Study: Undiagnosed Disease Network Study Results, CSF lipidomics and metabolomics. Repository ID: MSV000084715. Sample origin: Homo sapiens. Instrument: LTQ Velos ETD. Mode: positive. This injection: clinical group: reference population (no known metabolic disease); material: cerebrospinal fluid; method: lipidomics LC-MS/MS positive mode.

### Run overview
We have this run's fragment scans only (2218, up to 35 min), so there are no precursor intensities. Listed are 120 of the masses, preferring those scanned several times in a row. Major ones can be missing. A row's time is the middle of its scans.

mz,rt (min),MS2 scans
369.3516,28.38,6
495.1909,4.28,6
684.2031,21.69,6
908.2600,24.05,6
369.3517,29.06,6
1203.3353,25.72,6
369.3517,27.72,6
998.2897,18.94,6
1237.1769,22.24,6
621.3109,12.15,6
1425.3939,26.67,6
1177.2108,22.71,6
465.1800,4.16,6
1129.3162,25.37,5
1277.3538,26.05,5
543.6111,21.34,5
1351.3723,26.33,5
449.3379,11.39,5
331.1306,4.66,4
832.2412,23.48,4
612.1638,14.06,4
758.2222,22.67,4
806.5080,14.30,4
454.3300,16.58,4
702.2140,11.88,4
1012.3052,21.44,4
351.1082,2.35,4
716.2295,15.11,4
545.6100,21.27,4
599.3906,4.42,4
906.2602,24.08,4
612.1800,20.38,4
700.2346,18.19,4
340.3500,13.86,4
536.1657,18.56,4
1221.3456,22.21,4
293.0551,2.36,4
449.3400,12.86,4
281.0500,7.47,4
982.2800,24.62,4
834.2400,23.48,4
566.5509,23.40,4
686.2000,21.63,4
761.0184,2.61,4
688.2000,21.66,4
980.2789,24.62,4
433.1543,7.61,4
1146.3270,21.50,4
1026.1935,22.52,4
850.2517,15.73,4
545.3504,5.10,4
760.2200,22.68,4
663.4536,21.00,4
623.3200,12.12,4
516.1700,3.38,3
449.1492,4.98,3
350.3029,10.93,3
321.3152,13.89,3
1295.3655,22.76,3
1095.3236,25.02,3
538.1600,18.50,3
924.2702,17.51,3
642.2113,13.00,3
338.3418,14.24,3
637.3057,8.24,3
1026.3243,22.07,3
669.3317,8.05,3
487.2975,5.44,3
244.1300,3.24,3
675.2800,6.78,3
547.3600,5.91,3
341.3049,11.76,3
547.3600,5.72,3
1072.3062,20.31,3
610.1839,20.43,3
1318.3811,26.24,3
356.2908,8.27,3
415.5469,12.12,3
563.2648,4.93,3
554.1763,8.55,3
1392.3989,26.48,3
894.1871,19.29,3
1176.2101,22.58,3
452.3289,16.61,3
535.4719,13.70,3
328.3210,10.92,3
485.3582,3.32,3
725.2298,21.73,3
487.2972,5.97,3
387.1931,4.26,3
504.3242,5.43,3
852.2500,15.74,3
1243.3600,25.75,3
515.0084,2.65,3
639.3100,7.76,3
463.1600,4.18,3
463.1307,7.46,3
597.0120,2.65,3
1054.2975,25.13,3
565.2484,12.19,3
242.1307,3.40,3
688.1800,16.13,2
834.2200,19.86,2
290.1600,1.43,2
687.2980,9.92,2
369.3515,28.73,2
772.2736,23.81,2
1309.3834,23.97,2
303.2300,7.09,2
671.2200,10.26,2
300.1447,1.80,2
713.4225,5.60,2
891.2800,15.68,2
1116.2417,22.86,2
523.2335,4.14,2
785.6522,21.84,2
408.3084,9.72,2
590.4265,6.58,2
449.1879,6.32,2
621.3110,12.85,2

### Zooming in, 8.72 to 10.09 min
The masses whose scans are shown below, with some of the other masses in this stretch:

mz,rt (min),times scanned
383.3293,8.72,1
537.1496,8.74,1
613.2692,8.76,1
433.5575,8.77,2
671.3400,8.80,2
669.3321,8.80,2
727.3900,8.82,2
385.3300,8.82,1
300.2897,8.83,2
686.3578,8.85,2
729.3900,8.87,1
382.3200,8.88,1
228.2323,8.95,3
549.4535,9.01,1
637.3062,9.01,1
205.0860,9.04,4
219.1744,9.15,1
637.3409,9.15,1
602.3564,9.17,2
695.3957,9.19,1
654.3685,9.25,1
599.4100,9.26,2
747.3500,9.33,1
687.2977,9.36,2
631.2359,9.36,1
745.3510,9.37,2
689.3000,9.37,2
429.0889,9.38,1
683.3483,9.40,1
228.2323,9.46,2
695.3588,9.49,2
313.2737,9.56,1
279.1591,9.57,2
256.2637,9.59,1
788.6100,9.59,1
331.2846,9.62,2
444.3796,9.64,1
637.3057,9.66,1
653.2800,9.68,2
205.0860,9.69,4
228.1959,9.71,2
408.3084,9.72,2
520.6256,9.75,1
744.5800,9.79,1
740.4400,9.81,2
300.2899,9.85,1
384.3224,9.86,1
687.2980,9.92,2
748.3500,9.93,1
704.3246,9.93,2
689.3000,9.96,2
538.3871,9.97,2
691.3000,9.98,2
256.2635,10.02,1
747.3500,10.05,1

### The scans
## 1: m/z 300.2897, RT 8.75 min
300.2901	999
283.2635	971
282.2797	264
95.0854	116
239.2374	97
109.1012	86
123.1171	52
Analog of Myristoyl Ethanolamide (CCCCCCCCCCCCCC(=O)NCCO); mass difference +28.0313, +C2H4. (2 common, 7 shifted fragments) Formula C18H37NO2, [M+H]+. Most simply C2H4 more (chain two carbons longer, or two methyls), position undetermined. The scaffold is a hypothesis.
Assigned peaks:
- 300.2901: C18H38NO2+ precursor
- 283.2635: C18H35O2+
- 282.2797: C18H36NO+
- 239.2374: C16H31O+
- 123.1171: C9H15+
- 109.1012: C8H13+
- 95.0854: C7H11+

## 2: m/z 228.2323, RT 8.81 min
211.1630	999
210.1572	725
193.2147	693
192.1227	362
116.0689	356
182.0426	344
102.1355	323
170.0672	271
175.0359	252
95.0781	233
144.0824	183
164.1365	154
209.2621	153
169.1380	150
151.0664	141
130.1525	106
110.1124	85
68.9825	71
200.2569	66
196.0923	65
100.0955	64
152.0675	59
Ion formula probably C14H30NO+. A better scan would help confirm this.

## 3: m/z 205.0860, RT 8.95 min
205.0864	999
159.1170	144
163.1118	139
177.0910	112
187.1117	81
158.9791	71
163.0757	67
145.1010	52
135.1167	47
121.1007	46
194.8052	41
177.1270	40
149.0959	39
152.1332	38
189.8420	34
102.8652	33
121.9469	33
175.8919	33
Ion formula probably C12H13O3+.

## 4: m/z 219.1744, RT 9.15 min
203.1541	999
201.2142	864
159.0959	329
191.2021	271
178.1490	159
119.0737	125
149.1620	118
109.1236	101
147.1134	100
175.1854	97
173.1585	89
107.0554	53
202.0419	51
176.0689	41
Ion formula probably C15H23O+. A better scan would help confirm this. Much of the strong signal is not assigned to this ion.

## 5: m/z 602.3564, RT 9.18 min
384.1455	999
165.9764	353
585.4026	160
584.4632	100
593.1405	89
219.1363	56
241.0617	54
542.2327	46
Likely Cn1c(=O)n(Cc2cc(C(C)(C)C)c(O)c(C(C)(C)C)c2)c(=O)n(Cc2cc(C(C)(C)C)c(O)c(C(C)(C)C)c2)c1=O (C34H49N3O5, [M+Na]+). A better scan would help confirm this.
Candidates for C34H49N3O5 [M+Na]+, with the chance of each:
- Cn1c(=O)n(Cc2cc(C(C)(C)C)c(O)c(C(C)(C)C)c2)c(=O)n(Cc2cc(C(C)(C)C)c(O)c(C(C)(C)C)c2)c1=O (73%)
- other (27%)

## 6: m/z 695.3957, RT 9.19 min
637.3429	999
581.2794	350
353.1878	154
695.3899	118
Formula candidates: C32H59N2O14+, score 0.09.

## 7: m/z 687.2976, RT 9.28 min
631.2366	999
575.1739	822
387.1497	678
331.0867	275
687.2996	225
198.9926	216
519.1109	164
Precursor loses C4H8 to 631.2366. Formula candidates: C29H52O16P+, score 0.17.

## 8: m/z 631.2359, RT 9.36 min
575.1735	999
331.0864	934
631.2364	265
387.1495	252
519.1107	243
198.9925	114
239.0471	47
Precursor loses C4H8 to 575.1735. Formula candidates: C36H41O6P2+, score 0.16.

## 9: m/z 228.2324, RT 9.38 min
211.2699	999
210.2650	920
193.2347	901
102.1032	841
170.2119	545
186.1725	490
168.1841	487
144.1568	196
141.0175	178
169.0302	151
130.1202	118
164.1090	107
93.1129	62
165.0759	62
Ion formula probably C14H30NO+. A better scan would help confirm this.

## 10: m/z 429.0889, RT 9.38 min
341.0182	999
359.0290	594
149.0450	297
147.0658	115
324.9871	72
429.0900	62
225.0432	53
Likely siloxane background ion.

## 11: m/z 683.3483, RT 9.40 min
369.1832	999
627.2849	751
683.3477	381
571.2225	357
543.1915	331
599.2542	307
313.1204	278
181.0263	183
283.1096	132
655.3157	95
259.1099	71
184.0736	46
Ion formula probably C35H57O9P2+. This ion alone may not settle the call.
Assigned peaks:
- 683.3477: C35H57O9P2+ precursor
- 655.3157: C33H53O9P2+
- 627.2849: C31H49O9P2+
- 599.2542: C29H45O9P2+
- 571.2225: C27H41O9P2+
- 543.1915: C25H37O9P2+
- 181.0263: C5H10O5P+

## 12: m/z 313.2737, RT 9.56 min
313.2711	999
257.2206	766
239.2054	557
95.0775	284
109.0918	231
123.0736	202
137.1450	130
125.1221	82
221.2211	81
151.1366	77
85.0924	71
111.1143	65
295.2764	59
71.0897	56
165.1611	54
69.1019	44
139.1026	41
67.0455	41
Ion formula probably C19H37O3+. A better scan would help confirm this. Much of the strong signal is not assigned to this ion.

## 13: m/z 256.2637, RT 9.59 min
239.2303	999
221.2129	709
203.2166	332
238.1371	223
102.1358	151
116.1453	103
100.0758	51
Ion formula probably C16H34NO+. A better scan would help confirm this.

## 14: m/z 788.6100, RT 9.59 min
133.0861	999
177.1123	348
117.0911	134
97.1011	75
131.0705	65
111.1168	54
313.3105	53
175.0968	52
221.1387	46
Tentatively CCCCCCCCCCCCCCCCOCCOCCOCCOCCOCCOCCOCCOCCOCCOCCOCCOCCO or a related isomer (C40H82O13, [M+NH4]+). Class: Organooxygen compounds.
Assigned peaks:
- 313.3105: C20H41O2+
- 221.1387: C10H21O5+
- 177.1123: C8H17O4+
- 175.0968: C8H15O4+
- 133.0861: C6H13O3+
- 131.0705: C6H11O3+
- 117.0911: C6H13O2+
- 111.1168: C8H15+
- 97.1011: C7H13+

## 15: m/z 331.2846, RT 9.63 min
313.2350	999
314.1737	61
Ion formula probably C19H39O4+. A better scan would help confirm this. Much of the strong signal is not assigned to this ion.

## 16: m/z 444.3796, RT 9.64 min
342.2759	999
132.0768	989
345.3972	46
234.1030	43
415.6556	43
Formula candidates: C24H50N3O4+, score 0.32.

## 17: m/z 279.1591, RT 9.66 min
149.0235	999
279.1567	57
C16H23O4+; most likely C16H22O4 as [M+H]+. No structure assigned. Class: Benzene and substituted derivatives.
Assigned peaks:
- 279.1567: C16H23O4+ precursor
- 149.0235: C8H5O3+

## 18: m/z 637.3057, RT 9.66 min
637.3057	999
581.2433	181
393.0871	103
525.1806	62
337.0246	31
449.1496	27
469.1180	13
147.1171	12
Ion formula probably C33H51O8P2+.
Assigned peaks:
- 637.3057: C33H51O8P2+ precursor
- 581.2433: C29H43O8P2+
- 525.1806: C25H35O8P2+
- 469.1180: C21H27O8P2+
- 449.1496: C19H31O8P2+
- 393.0871: C15H23O8P2+
- 147.1171: C11H15+
Candidates for C33H50O8P2 [M+H]+, with the chance of each:
- CC(C)(C)c1ccc(OP2(=O)OCC3(CO2)COP(=O)(Oc2ccc(C(C)(C)C)cc2C(C)(C)C)OC3)c(C(C)(C)C)c1 (32%)
- other (68%)

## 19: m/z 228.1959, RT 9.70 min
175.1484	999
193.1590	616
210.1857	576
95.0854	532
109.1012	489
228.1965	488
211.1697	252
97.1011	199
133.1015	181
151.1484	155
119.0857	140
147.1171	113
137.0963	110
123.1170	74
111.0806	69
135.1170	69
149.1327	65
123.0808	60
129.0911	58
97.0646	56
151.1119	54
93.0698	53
Composition C13H26NO2+; not identified further. Class: Fatty Acyls.
Assigned peaks:
- 228.1965: C13H26NO2+ precursor
- 211.1697: C13H23O2+
- 210.1857: C13H24NO+
- 193.1590: C13H21O+
- 175.1484: C13H19+
- 151.1484: C11H19+
- 151.1119: C10H15O+
- 149.1327: C11H17+
- 147.1171: C11H15+
- 135.1170: C10H15+
- 133.1015: C10H13+
- 129.0911: C7H13O2+
- 123.1170: C9H15+
- 123.0808: C8H11O+
- 119.0857: C9H11+
- 111.0806: C7H11O+
- 109.1012: C8H13+
- 97.1011: C7H13+
- 97.0646: C6H9O+
- 95.0854: C7H11+
- 93.0698: C7H9+

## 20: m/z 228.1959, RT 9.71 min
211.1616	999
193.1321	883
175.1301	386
Ion formula probably C13H26NO2+. A better scan would help confirm this. Much of the strong signal is not assigned to this ion.

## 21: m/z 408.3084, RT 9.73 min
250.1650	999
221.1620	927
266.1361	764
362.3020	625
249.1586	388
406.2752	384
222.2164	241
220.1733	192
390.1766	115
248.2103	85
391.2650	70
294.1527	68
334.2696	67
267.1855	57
Ion formula probably C22H43NNaO4+. This ion alone may not settle the call.

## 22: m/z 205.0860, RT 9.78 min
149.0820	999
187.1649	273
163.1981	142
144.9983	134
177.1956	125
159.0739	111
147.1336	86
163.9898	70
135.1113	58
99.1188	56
Ion formula probably C12H13O3+. A better scan would help confirm this. Much of the strong signal is not assigned to this ion.

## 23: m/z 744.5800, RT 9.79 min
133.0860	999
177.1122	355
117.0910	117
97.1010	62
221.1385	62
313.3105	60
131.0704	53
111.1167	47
Tentatively CCCCCCCCCCCCCCCCOCCOCCOCCOCCOCCOCCOCCOCCOCCOCCOCCO or a related isomer (C38H78O12, [M+NH4]+).
Assigned peaks:
- 313.3105: C20H41O2+
- 221.1385: C10H21O5+
- 177.1122: C8H17O4+
- 133.0860: C6H13O3+
- 131.0704: C6H11O3+
- 117.0910: C6H13O2+
- 111.1167: C8H15+
- 97.1010: C7H13+

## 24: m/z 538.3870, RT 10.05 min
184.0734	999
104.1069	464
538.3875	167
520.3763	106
[M+H]+ of LPC 19:0, C27H56NO7P (rule-based lipid annotation). The spectrum gives chain length, not branching or attachment site.
Assigned peaks:
- 538.3875: C27H57NO7P+ precursor
- 520.3763: C27H55NO6P+
- 184.0734: C5H15NO4P+
- 104.1069: C5H14NO+

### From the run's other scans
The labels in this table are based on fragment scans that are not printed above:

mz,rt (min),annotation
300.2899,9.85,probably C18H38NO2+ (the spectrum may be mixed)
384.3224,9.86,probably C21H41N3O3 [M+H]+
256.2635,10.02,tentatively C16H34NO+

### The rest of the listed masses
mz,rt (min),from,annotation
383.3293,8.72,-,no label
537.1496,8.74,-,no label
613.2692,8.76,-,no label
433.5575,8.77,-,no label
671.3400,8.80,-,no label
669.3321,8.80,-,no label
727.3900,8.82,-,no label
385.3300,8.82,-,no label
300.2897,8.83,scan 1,probably C18H37NO2 [M+H]+
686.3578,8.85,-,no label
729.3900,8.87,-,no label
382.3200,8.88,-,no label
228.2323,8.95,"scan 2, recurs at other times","tentatively C14H30NO+ (perhaps background, or a peak's tail)"
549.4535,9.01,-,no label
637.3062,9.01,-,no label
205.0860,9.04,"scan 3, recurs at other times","tentatively C12H13O3+ (perhaps background, or a peak's tail)"
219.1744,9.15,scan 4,tentatively C15H23O+ (the spectrum may be mixed)
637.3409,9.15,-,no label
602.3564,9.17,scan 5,"likely Cn1c(=O)n(Cc2cc(C(C)(C)C)c(O)c(C(C)(C)C)c2)c(=O)n(Cc2cc(C(C)(C)C)c(O)c(C(C)(C)C)c2)c1=O, C34H49N3O5 [M+Na]+, usually a lab contaminant"
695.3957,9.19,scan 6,no label
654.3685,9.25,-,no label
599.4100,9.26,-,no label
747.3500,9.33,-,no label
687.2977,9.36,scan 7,no label
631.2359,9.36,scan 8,no label
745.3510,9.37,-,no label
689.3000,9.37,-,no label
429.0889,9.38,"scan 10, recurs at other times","probably a siloxane background ion (perhaps background, or a peak's tail)"
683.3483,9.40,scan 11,tentatively C35H57O9P2+
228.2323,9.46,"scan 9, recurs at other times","tentatively C14H30NO+ (perhaps background, or a peak's tail)"
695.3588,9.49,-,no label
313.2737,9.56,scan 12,tentatively C19H37O3+ (the spectrum may be mixed)
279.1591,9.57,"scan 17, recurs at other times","probably C16H22O4 [M+H]+ (perhaps background, or a peak's tail)"
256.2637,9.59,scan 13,tentatively C16H34NO+
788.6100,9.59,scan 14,"tentatively CCCCCCCCCCCCCCCCOCCOCCOCCOCCOCCOCCOCCOCCOCCOCCOCCOCCO or an isomer, C40H82O13 [M+NH4]+, usually a lab contaminant"
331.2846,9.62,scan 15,tentatively C19H39O4+ (the spectrum may be mixed)
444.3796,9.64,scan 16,no label
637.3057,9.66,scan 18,tentatively C33H51O8P2+
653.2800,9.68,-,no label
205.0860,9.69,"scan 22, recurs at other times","tentatively C12H13O3+ (the spectrum may be mixed) (perhaps background, or a peak's tail)"
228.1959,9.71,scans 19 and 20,C13H26NO2+
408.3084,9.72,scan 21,tentatively C22H43NNaO4+
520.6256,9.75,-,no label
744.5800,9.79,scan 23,"tentatively CCCCCCCCCCCCCCCCOCCOCCOCCOCCOCCOCCOCCOCCOCCOCCOCCO or an isomer, C38H78O12 [M+NH4]+, usually a lab contaminant"
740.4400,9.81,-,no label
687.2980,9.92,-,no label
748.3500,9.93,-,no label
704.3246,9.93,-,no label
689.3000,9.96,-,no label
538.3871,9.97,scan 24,"LPC 19:0, C27H56NO7P [M+H]+"
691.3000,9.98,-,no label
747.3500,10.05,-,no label